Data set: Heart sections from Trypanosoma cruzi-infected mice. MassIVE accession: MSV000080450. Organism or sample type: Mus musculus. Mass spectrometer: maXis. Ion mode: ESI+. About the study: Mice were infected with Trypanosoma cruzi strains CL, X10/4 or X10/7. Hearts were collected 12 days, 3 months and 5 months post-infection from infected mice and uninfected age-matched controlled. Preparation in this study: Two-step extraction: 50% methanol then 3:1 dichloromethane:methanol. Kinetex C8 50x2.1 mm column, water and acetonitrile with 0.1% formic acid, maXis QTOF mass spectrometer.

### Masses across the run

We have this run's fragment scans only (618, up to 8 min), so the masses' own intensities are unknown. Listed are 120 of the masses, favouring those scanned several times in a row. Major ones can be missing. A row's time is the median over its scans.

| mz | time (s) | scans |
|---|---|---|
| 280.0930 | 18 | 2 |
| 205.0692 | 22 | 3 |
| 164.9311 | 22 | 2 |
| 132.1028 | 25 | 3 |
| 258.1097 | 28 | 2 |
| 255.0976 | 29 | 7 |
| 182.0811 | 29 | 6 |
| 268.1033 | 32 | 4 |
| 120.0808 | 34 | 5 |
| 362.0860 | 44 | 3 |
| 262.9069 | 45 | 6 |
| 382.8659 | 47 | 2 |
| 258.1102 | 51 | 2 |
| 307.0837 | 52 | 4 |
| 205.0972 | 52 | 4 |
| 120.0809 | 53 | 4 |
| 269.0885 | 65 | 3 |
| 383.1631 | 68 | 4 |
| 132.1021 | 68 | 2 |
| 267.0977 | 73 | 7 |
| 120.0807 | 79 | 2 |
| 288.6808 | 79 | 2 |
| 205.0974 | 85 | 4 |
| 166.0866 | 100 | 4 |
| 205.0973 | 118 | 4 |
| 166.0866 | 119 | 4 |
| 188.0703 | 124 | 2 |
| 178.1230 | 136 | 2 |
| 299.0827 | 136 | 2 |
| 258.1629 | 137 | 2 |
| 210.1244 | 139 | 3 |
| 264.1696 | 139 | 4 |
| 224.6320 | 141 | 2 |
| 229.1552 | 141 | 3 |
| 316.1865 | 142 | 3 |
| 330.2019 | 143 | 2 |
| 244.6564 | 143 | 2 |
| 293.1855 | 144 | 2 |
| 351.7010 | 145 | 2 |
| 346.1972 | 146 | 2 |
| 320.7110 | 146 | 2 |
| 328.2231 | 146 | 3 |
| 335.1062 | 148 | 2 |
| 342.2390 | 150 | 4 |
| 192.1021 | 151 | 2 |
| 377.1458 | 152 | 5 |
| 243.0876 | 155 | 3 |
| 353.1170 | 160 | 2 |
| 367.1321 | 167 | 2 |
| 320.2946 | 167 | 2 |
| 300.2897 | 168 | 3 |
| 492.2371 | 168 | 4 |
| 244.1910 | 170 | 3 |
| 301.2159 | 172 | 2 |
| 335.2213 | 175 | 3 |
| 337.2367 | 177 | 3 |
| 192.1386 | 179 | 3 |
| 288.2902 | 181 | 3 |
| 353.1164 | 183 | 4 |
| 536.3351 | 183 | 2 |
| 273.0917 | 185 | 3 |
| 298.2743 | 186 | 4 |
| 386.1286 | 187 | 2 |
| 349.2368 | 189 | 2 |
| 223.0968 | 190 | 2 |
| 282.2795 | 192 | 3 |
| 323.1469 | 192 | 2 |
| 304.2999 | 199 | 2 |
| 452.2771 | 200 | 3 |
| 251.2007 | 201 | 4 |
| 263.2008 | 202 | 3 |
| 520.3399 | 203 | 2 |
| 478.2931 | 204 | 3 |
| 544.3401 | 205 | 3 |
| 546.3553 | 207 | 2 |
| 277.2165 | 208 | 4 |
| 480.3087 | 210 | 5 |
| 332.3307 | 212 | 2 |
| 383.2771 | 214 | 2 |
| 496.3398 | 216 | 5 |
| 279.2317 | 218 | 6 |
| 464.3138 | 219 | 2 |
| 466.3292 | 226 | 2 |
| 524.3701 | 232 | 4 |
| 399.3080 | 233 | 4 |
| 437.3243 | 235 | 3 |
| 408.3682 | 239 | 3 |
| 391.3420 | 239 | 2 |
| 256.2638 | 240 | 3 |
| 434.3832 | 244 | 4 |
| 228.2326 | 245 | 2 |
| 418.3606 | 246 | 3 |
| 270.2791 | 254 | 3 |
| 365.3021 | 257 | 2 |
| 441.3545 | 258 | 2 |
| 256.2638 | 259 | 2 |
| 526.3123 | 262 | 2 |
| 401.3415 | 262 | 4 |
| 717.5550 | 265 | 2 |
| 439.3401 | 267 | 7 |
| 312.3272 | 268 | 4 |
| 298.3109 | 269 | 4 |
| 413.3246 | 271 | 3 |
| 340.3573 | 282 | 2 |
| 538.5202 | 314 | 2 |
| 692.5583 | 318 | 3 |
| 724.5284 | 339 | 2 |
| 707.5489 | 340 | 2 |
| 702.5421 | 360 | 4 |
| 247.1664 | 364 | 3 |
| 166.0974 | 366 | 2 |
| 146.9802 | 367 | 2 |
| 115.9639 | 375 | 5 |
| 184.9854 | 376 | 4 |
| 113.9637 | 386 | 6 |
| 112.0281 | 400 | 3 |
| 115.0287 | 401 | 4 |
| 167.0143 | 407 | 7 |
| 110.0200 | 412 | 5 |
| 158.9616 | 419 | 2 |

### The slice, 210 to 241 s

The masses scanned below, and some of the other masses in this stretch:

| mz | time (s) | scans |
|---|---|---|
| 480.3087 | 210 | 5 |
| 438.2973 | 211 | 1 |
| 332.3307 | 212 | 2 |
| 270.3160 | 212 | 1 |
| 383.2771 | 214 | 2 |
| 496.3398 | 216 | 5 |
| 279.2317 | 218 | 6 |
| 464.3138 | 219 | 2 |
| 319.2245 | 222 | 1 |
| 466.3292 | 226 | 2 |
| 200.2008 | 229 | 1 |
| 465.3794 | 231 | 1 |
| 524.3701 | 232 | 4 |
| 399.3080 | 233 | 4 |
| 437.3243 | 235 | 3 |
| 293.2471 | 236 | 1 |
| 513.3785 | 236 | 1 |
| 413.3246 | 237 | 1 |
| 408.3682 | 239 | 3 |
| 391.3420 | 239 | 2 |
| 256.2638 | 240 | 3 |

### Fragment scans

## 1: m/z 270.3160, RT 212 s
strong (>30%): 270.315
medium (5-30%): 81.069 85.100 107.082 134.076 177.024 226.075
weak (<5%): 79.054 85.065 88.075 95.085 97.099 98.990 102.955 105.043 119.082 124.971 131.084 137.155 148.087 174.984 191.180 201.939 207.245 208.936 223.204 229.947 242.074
Best ion formula, uncertain: C18H40N+.

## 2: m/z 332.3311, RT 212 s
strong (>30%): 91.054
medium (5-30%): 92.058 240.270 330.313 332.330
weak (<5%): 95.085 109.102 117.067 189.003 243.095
[M]+ of C23H42N; a weak lead is Benzyl-dimethyl-tetradecylammonium, CCCCCCCCCCCCCC[N+](C)(C)Cc1ccccc1 or something close to it. A better scan would help confirm this. (p = 0.52).
Peak formulas, by exact mass:
- 91.054 C7H7+
- 240.270 C16H34N+ (C7H8 lost)
- 332.330 C23H42N+ (precursor)

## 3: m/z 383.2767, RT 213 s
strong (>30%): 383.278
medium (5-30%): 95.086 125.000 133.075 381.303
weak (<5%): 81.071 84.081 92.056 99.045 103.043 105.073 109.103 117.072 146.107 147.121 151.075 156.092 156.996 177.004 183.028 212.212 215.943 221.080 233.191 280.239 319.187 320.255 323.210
By mass alone: 99.045 C5H7O2+, 95.086 C7H11+, 84.081 C5H10N+. Often a marker: 84.081 (lysine or pipecolate immonium); isomers are possible.

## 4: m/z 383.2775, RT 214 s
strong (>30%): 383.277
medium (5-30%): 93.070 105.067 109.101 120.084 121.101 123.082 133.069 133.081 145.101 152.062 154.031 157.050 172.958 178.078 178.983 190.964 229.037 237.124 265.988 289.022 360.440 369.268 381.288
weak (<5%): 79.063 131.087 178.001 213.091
By mass alone: 145.101 C11H13+, 121.101 C9H13+, 109.101 C8H13+, 93.070 C7H9+.

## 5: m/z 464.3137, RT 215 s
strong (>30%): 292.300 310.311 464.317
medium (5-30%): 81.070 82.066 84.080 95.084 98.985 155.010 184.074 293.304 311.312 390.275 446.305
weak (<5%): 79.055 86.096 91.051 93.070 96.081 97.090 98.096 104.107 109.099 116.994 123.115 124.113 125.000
Ion C23H47NO6P+, likely [M+H]+ of C23H46NO6P; structure open. (p = 0.94).
Candidates for C23H46NO6P [M+H]+, with the chance of each:
- CCCCCC=CCC=CCCCCCCCCNCCOP(=O)(O)OCC(O)CO (in silico): 0.14
- other: 0.86
Peak formulas, by exact mass:
- 79.055 C6H7+
- 81.070 C6H9+
- 82.066 C5H8N+
- 84.080 C5H10N+
- 86.096 C5H12N+
- 95.084 C7H11+
- 98.096 C6H12N+
- 98.985 H4O4P+
- 155.010 C3H8O5P+
- 292.300 C20H38N+
- 310.311 C20H40NO+
- 390.275 C20H41NO4P+ (C3H6O2 lost)
- 446.305 C23H45NO5P+ (H2O lost)
- 464.317 C23H47NO6P+ (precursor)

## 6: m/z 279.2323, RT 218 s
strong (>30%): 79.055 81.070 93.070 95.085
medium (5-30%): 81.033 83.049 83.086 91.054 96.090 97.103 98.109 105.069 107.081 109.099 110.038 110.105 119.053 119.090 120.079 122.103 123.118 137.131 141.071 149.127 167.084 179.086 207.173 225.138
Composition C18H31O2+; not identified further. (p = 1.00).
Peak formulas, by exact mass:
- 79.055 C6H7+
- 81.033 C5H5O+
- 81.070 C6H9+
- 83.049 C5H7O+
- 83.086 C6H11+
- 91.054 C7H7+
- 93.070 C7H9+
- 95.085 C7H11+
- 105.069 C8H9+
- 123.118 C9H15+
- 207.173 C14H23O+ (C4H8O lost)

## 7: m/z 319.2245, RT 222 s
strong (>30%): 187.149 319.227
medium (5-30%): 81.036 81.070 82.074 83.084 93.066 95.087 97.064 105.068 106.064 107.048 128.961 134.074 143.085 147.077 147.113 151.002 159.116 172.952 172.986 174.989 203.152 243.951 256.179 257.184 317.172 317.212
Best ion formula, uncertain: C20H31O3+. A better scan would help confirm this.

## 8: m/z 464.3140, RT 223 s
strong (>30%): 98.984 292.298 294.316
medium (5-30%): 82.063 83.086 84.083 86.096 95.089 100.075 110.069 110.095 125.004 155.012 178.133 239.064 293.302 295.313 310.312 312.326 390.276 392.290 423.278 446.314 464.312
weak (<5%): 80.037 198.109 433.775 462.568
Best ion formula, uncertain: C23H47NO6P+. (p = 0.66).
Peak formulas, by exact mass:
- 83.086 C6H11+
- 86.096 C5H12N+
- 98.984 H4O4P+
- 100.075 C5H10NO+
- 110.095 C7H12N+
- 292.298 C20H38N+
- 294.316 C20H40N+
- 310.312 C20H40NO+
- 312.326 C20H42NO+
- 390.276 C20H41NO4P+ (C3H6O2 lost)
- 392.290 C20H43NO4P+ (C3H4O2 lost)
- 464.312 C23H47NO6P+ (precursor)

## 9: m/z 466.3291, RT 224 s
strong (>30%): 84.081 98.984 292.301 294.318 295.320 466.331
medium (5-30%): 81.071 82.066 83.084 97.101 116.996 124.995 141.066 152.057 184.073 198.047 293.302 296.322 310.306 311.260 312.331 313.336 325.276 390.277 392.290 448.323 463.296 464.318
Likely the lipid LPE O-18:1 (C23H48NO6P, [M+H]+). (p = 0.84).
Peak formulas, by exact mass:
- 81.071 C6H9+
- 82.066 C5H8N+
- 84.081 C5H10N+
- 97.101 C7H13+
- 98.984 H4O4P+
- 184.073 C5H15NO4P+
- 292.301 C20H38N+
- 294.318 C20H40N+
- 311.260 C19H35O3+
- 390.277 C20H41NO4P+ (C3H8O2 lost)
- 392.290 C20H43NO4P+ (C3H6O2 lost)
- 466.331 C23H49NO6P+ (precursor)

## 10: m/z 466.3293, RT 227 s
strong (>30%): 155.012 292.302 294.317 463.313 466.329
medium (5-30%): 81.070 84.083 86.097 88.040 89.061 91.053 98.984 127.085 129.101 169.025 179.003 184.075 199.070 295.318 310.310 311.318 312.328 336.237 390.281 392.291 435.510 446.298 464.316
Best ion formula, uncertain: C23H49NO6P+.

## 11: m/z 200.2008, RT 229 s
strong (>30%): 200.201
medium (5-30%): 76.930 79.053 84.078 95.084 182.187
Composition C12H26NO+; not identified further.

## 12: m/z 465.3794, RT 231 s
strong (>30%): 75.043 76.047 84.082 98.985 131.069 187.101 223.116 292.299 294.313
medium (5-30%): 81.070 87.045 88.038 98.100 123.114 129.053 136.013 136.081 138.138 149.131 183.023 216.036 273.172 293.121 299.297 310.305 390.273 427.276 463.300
By mass alone: 87.045 C4H7O2+, 81.070 C6H9+, 75.043 C3H7O2+.

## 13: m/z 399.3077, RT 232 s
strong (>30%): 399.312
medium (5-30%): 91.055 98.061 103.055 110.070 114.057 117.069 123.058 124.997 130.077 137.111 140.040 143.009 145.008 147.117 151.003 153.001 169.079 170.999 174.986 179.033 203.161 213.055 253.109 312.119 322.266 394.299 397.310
By mass alone: 147.117 C11H15+, 103.055 C8H7+, 98.061 C5H8NO+, 91.055 C7H7+. Often a marker: 91.055 (benzyl or tropylium); isomers are possible.

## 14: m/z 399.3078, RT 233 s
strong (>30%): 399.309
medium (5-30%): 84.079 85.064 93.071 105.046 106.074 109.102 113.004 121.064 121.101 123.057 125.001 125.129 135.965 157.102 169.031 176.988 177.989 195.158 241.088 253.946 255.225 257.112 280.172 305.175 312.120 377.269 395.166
By mass alone: 157.102 C12H13+, 121.101 C9H13+, 109.102 C8H13+, 93.071 C7H9+.

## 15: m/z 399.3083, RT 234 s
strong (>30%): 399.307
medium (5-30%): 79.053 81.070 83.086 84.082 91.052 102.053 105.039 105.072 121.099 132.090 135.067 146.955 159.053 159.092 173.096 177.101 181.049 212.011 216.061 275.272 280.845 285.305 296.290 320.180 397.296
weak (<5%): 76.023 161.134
By mass alone: 84.082 C5H10N+, 83.086 C6H11+, 81.070 C6H9+. Often a marker: 84.082 (lysine or pipecolate immonium); isomers are possible.

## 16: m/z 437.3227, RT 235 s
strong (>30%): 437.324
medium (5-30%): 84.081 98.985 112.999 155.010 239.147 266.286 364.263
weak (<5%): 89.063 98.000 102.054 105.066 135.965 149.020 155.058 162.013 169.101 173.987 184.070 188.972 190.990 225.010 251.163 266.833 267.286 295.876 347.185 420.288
By mass alone: 169.101 C13H13+, 84.081 C5H10N+. Often a marker: 84.081 (lysine or pipecolate immonium); isomers are possible.

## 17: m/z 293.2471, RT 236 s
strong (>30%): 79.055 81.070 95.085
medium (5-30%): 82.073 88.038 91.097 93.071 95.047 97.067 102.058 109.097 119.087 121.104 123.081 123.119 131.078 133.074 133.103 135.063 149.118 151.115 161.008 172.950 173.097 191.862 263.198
Ion C19H33O2+, likely [M+H]+ of C19H32O2; structure open.

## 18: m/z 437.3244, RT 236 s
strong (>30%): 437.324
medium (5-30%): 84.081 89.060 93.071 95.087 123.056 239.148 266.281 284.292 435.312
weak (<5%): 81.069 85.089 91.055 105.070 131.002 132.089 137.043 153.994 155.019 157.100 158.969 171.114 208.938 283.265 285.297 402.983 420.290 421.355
By mass alone: 105.070 C8H9+, 91.055 C7H7+, 89.060 C4H9O2+, 84.081 C5H10N+. Often a marker: 91.055 (benzyl or tropylium), 89.060 (polyethylene glycol unit), 84.081 (lysine or pipecolate immonium); isomers are possible.

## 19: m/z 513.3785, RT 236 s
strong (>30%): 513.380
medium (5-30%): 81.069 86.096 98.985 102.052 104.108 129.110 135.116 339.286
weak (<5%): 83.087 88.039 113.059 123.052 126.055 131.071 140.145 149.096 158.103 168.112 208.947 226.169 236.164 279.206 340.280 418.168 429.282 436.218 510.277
By mass alone: 88.039 C3H6NO2+, 86.096 C5H12N+.

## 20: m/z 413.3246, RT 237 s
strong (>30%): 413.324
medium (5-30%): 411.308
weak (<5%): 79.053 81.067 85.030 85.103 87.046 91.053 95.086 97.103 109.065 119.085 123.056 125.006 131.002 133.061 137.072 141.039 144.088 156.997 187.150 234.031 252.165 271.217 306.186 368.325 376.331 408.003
Composition C22H46NaO5+; not identified further. Another ion of the same compound would help confirm this.

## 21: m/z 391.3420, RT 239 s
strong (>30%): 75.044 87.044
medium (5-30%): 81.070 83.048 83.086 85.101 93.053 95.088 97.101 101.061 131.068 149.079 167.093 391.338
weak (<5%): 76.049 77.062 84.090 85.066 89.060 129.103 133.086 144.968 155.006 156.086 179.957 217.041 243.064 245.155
[M+H]+ of C22H46O5; a weak lead is 3-(3-hexadecoxy-2-hydroxypropoxy)propane-1,2-diol, CCCCCCCCCCCCCCCCOCC(O)COCC(O)CO or something close to it. (p = 0.52).
Candidates for C22H46O5 [M+H]+, with the chance of each:
- 3-(3-hexadecoxy-2-hydroxypropoxy)propane-1,2-diol, CCCCCCCCCCCCCCCCOCC(O)COCC(O)CO: 0.28
- CC(C)CCCC(C)CCCC(C)CCCOCC(O)COCC(O)CO: 0.18
- other: 0.54
Peak formulas, by exact mass:
- 75.044 C3H7O2+
- 81.070 C6H9+
- 83.048 C5H7O+
- 83.086 C6H11+
- 85.101 C6H13+
- 87.044 C4H7O2+
- 97.101 C7H13+
- 391.338 C22H47O5+ (precursor)

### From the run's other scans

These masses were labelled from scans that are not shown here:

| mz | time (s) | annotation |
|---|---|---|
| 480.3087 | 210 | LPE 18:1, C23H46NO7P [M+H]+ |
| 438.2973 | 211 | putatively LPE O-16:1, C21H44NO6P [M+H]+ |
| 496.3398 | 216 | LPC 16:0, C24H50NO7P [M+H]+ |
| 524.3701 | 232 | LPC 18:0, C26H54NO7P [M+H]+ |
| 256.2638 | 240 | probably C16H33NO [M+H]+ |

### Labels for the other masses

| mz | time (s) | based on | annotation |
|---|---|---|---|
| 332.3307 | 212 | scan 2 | tentatively Benzyl-dimethyl-tetradecylammonium or an isomer, C23H42N [M]+, usually a lab contaminant |
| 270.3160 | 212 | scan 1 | tentatively C18H40N+ |
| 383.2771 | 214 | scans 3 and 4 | no label |
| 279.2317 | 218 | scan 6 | C18H31O2+ |
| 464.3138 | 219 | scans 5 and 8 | probably C23H46NO6P [M+H]+ |
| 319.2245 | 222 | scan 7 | tentatively C20H31O3+ |
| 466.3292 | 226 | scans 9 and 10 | likely LPE O-18:1, C23H48NO6P [M+H]+ |
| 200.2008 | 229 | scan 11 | probably C12H26NO+ |
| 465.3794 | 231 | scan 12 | no label |
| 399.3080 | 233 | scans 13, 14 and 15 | no label |
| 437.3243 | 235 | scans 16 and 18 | no label |
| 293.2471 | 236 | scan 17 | probably C19H32O2 [M+H]+ |
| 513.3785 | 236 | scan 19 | no label |
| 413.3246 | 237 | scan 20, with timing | probably [M+Na]+ of the molecule that gives 391.3420 (C22H46O5), usually a lab contaminant |
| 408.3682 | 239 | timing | probably [M+NH4]+ of the molecule that gives 391.3420 (C22H46O5), usually a lab contaminant |
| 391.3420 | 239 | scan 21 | tentatively 3-(3-hexadecoxy-2-hydroxypropoxy)propane-1,2-diol or an isomer, C22H46O5 [M+H]+, usually a lab contaminant |

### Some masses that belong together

- At 239 s, 3 masses probably come from one molecule, tentatively 3-(3-hexadecoxy-2-hydroxypropoxy)propane-1,2-diol or an isomer (C22H46O5), usually a lab contaminant: 391.3420 [M+H]+, 413.3246 [M+Na]+ and 408.3682 [M+NH4]+.